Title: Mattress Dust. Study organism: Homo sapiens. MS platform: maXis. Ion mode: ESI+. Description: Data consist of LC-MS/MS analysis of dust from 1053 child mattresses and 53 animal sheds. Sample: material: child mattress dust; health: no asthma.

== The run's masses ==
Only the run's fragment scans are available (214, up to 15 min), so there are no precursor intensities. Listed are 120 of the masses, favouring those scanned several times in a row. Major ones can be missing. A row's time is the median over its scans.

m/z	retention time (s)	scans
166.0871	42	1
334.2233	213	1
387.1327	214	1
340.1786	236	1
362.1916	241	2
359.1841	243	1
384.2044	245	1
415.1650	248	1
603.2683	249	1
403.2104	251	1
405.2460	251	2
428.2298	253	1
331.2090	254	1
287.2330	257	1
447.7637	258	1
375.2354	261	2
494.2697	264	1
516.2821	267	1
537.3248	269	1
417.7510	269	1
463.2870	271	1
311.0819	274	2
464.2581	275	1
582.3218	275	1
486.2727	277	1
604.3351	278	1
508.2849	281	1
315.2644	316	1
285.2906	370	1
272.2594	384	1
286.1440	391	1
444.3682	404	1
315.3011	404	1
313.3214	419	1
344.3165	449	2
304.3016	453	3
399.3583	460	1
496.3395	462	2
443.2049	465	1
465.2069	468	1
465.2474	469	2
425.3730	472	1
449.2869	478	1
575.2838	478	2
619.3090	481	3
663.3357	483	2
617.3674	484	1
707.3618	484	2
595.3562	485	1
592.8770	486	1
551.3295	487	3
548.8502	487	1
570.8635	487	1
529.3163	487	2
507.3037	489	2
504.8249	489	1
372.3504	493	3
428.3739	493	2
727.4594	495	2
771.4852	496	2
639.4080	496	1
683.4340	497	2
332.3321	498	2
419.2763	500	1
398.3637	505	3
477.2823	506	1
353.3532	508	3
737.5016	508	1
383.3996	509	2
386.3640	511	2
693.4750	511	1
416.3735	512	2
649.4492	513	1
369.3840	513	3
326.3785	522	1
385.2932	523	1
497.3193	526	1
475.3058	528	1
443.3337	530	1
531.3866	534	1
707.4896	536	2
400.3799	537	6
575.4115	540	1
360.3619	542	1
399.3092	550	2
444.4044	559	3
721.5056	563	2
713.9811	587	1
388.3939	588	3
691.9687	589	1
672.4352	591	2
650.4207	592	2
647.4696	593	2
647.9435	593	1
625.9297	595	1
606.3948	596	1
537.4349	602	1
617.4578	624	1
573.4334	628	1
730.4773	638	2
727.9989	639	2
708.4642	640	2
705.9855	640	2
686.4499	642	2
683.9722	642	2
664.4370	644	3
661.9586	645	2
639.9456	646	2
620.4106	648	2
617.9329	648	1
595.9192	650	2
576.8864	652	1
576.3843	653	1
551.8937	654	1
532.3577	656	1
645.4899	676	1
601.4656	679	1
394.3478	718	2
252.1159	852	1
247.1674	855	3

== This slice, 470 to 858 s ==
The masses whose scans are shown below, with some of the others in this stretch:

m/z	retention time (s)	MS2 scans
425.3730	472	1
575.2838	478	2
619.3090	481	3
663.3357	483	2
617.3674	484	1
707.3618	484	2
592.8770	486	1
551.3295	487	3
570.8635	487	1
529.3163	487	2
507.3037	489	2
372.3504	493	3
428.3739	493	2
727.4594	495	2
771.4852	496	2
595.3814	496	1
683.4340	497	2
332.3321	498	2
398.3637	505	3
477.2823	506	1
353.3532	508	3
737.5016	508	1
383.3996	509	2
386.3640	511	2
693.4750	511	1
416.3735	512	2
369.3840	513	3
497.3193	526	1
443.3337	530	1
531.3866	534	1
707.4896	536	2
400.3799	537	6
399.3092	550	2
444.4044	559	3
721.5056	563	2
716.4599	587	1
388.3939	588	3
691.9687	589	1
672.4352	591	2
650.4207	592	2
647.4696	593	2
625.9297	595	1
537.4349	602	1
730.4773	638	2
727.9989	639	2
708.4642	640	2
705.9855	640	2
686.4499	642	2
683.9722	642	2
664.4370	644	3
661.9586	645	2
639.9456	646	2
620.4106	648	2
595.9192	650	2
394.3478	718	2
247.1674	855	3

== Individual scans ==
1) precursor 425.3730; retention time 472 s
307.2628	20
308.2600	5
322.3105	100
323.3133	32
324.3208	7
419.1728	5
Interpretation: [M+H]+ of C25H48N2O3; a weak lead is CCCCCCCCC=CCCCCCCCC(=O)NCCC[N+](C)(C)CC(=O)[O-] or something close to it.
Peaks: 307.2628 C20H35O2+ (loss of C5H14N2O) | 308.2600 C19H34NO2+ (loss of C6H15NO) | 322.3105 C21H40NO+ (loss of C4H9NO2)

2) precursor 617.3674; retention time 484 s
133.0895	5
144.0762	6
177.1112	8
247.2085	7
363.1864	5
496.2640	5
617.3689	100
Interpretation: Tentative composition C33H54NaO9+. Another ion of the same compound would help confirm this.

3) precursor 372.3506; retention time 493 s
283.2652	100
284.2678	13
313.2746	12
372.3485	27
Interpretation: [M]+ of C22H46NO3; a weak lead is 2-hexadecanoyloxyethyl-(2-hydroxyethyl)-dimethylazanium, CCCCCCCCCCCCCCCC(=O)OCC[N+](C)(C)CCO or something close to it. Likely class: Organonitrogen compounds.
Peaks: 283.2652 C18H35O2+ (loss of C4H11NO) | 313.2746 C19H37O3+ (loss of C3H9N) | 372.3485 precursor

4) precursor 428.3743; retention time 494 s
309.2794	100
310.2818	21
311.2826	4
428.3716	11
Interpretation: [M]+ of C25H50NO4; a weak lead is CCCCCCCCC=CCCCCCCCC(=O)OCC[N+](C)(CCO)CCO or something close to it.
Peaks: 309.2794 C20H37O2+ (loss of C5H13NO2) | 428.3716 precursor

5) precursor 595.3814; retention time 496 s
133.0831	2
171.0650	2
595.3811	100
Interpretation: Tentative composition C33H55O9+. This scan alone may not settle the call.

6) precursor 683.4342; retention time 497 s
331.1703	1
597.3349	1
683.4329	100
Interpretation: Tentative composition C37H63O11+. This scan alone may not settle the call.

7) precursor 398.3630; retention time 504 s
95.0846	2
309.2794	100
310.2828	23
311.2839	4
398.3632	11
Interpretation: [M]+ of C24H48NO3; a weak lead is CCCCCCCCC=CCCCCCCCC(=O)OCC[N+](C)(C)CCO or something close to it. Likely class: Fatty Acyls.
Peaks: 309.2794 C20H37O2+ (loss of C4H11NO) | 398.3632 precursor

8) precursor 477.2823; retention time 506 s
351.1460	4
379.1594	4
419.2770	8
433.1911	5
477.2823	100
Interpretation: Tentative composition C25H42NaO7+.

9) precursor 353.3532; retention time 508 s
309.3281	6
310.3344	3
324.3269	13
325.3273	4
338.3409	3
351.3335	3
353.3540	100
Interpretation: Ion C22H45N2O+, likely [M+H]+ of C22H44N2O; structure open.
Peaks: 309.3281 C20H41N2+ (loss of C2H4O) | 324.3269 C21H42NO+ (loss of CH3N) | 353.3540 precursor
Chance of each structure: 2-(2-heptadecyl-4,5-dihydroimidazol-1-yl)ethanol, CCCCCCCCCCCCCCCCCC1=NCCN1CCO as [M+H]+: 0.43 | CCCCCCCCCCCCCCCC1=NCC[N+]1(CC)CCO as [M]+: 0.04 | other: 0.53

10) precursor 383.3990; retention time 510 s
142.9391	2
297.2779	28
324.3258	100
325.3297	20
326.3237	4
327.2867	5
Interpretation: [M]+ of C24H51N2O; a weak lead is trimethyl-[3-(octadecanoylamino)propyl]azanium, CCCCCCCCCCCCCCCCCC(=O)NCCC[N+](C)(C)C or something close to it. Likely class: Fatty Acyls.
Peaks: 324.3258 C21H42NO+ (loss of C3H9N)
Chance of each structure for C24H51N2O [M]+: trimethyl-[3-(octadecanoylamino)propyl]azanium, CCCCCCCCCCCCCCCCCC(=O)NCCC[N+](C)(C)C: 0.42 | trimethyl-[2-[methyl(octadecanoyl)amino]ethyl]azanium, CCCCCCCCCCCCCCCCCC(=O)N(C)CC[N+](C)(C)C: 0.04 | other: 0.54

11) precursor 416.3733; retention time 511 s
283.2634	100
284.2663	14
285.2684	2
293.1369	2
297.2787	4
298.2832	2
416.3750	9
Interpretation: Tentative composition C24H50NO4+.
Peaks: 283.2634 C18H35O2+ (loss of C6H15NO2) | 297.2787 C19H37O2+ (loss of C5H13NO2) | 416.3750 precursor

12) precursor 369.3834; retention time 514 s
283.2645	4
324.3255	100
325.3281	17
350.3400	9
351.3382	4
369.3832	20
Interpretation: [M+H]+ of C23H48N2O; probably Stearamidopropyl dimethylamine, CCCCCCCCCCCCCCCCCC(=O)NCCCN(C)C or a near isomer.
Peaks: 324.3255 C21H42NO+ (loss of C2H7N) | 369.3832 precursor

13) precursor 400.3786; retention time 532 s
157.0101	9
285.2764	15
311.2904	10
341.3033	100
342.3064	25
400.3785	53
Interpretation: Ion C24H50NO3+, likely [M]+ of C24H50NO3; structure open.
Peaks: 285.2764 C18H37O2+ (loss of C6H13NO) | 341.3033 C21H41O3+ (loss of C3H9N) | 400.3785 precursor
Chance of each structure for C24H50NO3 [M]+: (2-hydroxy-3-octadecanoyloxypropyl)-trimethylazanium, CCCCCCCCCCCCCCCCCC(=O)OCC(O)C[N+](C)(C)C: 0.31 | other: 0.69

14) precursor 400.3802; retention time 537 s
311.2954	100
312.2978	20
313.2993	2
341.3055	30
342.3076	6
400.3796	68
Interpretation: Ion C24H50NO3+, likely [M]+ of C24H50NO3; structure open.
Peaks: 311.2954 C20H39O2+ (loss of C4H11NO) | 341.3055 C21H41O3+ (loss of C3H9N) | 400.3796 precursor

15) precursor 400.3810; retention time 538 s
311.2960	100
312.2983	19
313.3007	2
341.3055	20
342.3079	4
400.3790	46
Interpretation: Ion C24H50NO3+, likely [M]+ of C24H50NO3; structure open.
Peaks: 311.2960 C20H39O2+ (loss of C4H11NO) | 341.3055 C21H41O3+ (loss of C3H9N) | 400.3790 precursor

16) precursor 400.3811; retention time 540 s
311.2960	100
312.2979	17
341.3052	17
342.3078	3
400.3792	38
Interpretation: Ion C24H50NO3+, likely [M]+ of C24H50NO3; structure open.
Peaks: 311.2960 C20H39O2+ (loss of C4H11NO) | 341.3052 C21H41O3+ (loss of C3H9N) | 400.3792 precursor

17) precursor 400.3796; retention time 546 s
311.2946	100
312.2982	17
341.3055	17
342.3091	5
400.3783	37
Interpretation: Ion C24H50NO3+, likely [M]+ of C24H50NO3; structure open.
Peaks: 311.2946 C20H39O2+ (loss of C4H11NO) | 341.3055 C21H41O3+ (loss of C3H9N) | 400.3783 precursor

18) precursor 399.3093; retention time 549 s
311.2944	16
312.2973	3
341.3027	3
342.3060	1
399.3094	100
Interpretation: [M+Na]+ of C21H44O5; a weak lead is 2-[2-[2-(2-tridecan-7-yloxyethoxy)ethoxy]ethoxy]ethanol, CCCCCCC(CCCCCC)OCCOCCOCCOCCO or something close to it. Another ion of the same compound would help confirm this.
Peaks: 311.2944 C20H39O2+ | 341.3027 C21H41O3+ | 399.3094 precursor

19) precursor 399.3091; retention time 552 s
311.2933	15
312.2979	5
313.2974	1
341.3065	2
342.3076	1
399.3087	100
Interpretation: [M+Na]+ of C21H44O5; a weak lead is 2-[2-[2-(2-tridecan-7-yloxyethoxy)ethoxy]ethoxy]ethanol, CCCCCCC(CCCCCC)OCCOCCOCCOCCO or something close to it. Likely class: Organooxygen compounds. Another ion of the same compound would help confirm this.
Peaks: 311.2933 C20H39O2+ | 341.3065 C21H41O3+ | 399.3087 precursor

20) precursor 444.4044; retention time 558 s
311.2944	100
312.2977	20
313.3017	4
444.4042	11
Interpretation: Tentative composition C26H54NO4+.
Peaks: 311.2944 C20H39O2+ (loss of C6H15NO2) | 444.4042 precursor
Chance of each structure for C26H54NO4 [M]+: CCCCCCCCCCCCCCCCCC(=O)OCC[N+](C)(C)CCOCCO (in silico): 0.11 | other: 0.89

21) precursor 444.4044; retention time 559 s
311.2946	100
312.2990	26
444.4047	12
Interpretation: Tentative composition C26H54NO4+.
Peaks: 311.2946 C20H39O2+ (loss of C6H15NO2) | 444.4047 precursor
Chance of each structure for C26H54NO4 [M]+: CCCCCCCCCCCCCCCCCC(=O)OCC[N+](C)(C)CCOCCO (in silico): 0.11 | other: 0.89

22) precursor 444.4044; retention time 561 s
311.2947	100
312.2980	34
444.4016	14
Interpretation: Tentative composition C26H54NO4+.
Peaks: 311.2947 C20H39O2+ (loss of C6H15NO2) | 444.4016 precursor
Chance of each structure for C26H54NO4 [M]+: CCCCCCCCCCCCCCCCCC(=O)OCC[N+](C)(C)CCOCCO (in silico): 0.11 | other: 0.89

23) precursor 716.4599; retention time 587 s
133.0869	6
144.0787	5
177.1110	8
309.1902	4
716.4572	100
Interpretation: [M+NH4]+ of C34H66O12S; a weak lead is CCCCCCCCC=CCCCCCCCCOCCOCCOCCOCCOCCOCCOCCOC(=O)CS(=O)(=O)O or something close to it. This scan alone may not settle the call.
Peaks: 133.0869 C6H13O3+ | 177.1110 C8H17O4+ | 716.4572 precursor

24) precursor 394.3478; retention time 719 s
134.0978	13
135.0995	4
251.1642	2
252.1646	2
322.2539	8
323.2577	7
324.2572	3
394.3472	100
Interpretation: Tentatively DODPA, CC(C)(C)CC(C)(C)c1ccc(Nc2ccc(C(C)(C)CC(C)(C)C)cc2)cc1 (C28H43N, [M+H]+). Likely class: Benzene and substituted derivatives.
Peaks: 134.0978 C9H12N+ | 322.2539 C23H32N+ (loss of C5H12) | 394.3472 precursor
Chance of each structure for C28H43N [M+H]+: DODPA, CC(C)(C)CC(C)(C)c1ccc(Nc2ccc(C(C)(C)CC(C)(C)C)cc2)cc1: 0.70 | CCCCCC(C)(C)c1ccc(Nc2ccc(C(C)(C)CCCCC)cc2)cc1: 0.12 | CCC(C)(C)C(C)(C)c1ccc(Nc2ccc(C(C)(C)C(C)(C)CC)cc2)cc1: 0.04 | other: 0.14

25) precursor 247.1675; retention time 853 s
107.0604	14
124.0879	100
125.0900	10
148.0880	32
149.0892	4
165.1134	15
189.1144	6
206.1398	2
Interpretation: Tentative composition C12H19N6+.
Peaks: 107.0604 C6H7N2+ (loss of C6H12N4) | 124.0879 C6H10N3+ (loss of C6H9N3) | 148.0880 C8H10N3+ (loss of C4H9N3) | 165.1134 C8H13N4+ (loss of C4H6N2) | 189.1144 C10H13N4+ (loss of C2H6N2)

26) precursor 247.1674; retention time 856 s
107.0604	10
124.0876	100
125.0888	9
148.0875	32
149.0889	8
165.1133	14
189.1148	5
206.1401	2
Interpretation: Tentative composition C12H19N6+.
Peaks: 107.0604 C6H7N2+ (loss of C6H12N4) | 124.0876 C6H10N3+ (loss of C6H9N3) | 148.0875 C8H10N3+ (loss of C4H9N3) | 165.1133 C8H13N4+ (loss of C4H6N2) | 189.1148 C10H13N4+ (loss of C2H6N2)

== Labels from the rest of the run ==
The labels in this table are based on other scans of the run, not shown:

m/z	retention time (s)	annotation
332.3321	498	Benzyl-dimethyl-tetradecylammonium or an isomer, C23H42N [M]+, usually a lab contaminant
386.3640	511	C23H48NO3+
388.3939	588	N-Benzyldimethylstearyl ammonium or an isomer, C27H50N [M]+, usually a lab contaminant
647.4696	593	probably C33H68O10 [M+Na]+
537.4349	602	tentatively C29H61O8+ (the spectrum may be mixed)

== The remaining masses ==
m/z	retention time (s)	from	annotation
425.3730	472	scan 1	tentatively CCCCCCCCC=CCCCCCCCC(=O)NCCC[N+](C)(C)CC(=O)[O-] or an isomer, C25H48N2O3 [M+H]+, usually a lab contaminant
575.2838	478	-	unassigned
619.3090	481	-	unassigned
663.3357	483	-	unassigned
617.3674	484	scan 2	tentatively C33H54NaO9+
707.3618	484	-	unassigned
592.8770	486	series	probably an ethoxylated polymer, in a series with steps of C2H4O
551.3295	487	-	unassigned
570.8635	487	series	probably an ethoxylated polymer, in a series with steps of C2H4O
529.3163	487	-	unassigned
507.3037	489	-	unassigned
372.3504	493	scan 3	tentatively 2-hexadecanoyloxyethyl-(2-hydroxyethyl)-dimethylazanium or an isomer, C22H46NO3 [M]+
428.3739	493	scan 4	tentatively CCCCCCCCC=CCCCCCCCC(=O)OCC[N+](C)(CCO)CCO or an isomer, C25H50NO4 [M]+, usually a lab contaminant
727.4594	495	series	probably an ethoxylated polymer, in a series with steps of C2H4O
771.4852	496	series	probably an ethoxylated polymer, in a series with steps of C2H4O
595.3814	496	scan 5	tentatively C33H55O9+, in a PEG-type series, so probably a contaminant
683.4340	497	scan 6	tentatively C37H63O11+, in a PEG-type series, so probably a contaminant
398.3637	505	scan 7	tentatively CCCCCCCCC=CCCCCCCCC(=O)OCC[N+](C)(C)CCO or an isomer, C24H48NO3 [M]+, usually a lab contaminant
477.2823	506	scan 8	tentatively C25H42NaO7+
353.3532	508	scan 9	probably C22H44N2O [M+H]+
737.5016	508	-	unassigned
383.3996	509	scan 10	tentatively trimethyl-[3-(octadecanoylamino)propyl]azanium or an isomer, C24H51N2O [M]+
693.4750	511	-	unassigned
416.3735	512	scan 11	tentatively C24H50NO4+
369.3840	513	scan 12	likely Stearamidopropyl dimethylamine or an isomer, C23H48N2O [M+H]+, usually a lab contaminant
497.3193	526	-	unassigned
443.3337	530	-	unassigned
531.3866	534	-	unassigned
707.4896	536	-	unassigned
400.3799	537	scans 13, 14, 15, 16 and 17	probably C24H50NO3 [M]+
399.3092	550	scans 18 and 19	tentatively 2-[2-[2-(2-tridecan-7-yloxyethoxy)ethoxy]ethoxy]ethanol or an isomer, C21H44O5 [M+Na]+, usually a lab contaminant
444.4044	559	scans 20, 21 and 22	tentatively C26H54NO4+
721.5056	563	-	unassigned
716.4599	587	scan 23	tentatively CCCCCCCCC=CCCCCCCCCOCCOCCOCCOCCOCCOCCOCCOC(=O)CS(=O)(=O)O or an isomer, C34H66O12S [M+NH4]+, usually a lab contaminant
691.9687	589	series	probably an ethoxylated polymer, in a series with steps of C2H4O
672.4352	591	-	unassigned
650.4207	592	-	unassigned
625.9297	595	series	probably an ethoxylated polymer, in a series with steps of C2H4O
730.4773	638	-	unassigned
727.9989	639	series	probably an ethoxylated polymer, in a series with steps of C2H4O
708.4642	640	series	probably an ethoxylated polymer, in a series with steps of C2H4O
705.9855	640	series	probably an ethoxylated polymer, in a series with steps of C2H4O
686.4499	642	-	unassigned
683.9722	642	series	probably an ethoxylated polymer, in a series with steps of C2H4O
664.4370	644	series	probably an ethoxylated polymer, in a series with steps of C2H4O
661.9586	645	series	probably an ethoxylated polymer, in a series with steps of C2H4O
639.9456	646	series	probably an ethoxylated polymer, in a series with steps of C2H4O
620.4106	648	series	probably an ethoxylated polymer, in a series with steps of C2H4O
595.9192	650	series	probably an ethoxylated polymer, in a series with steps of C2H4O
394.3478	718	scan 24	tentatively DODPA, C28H43N [M+H]+, usually a lab contaminant
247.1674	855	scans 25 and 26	tentatively C12H19N6+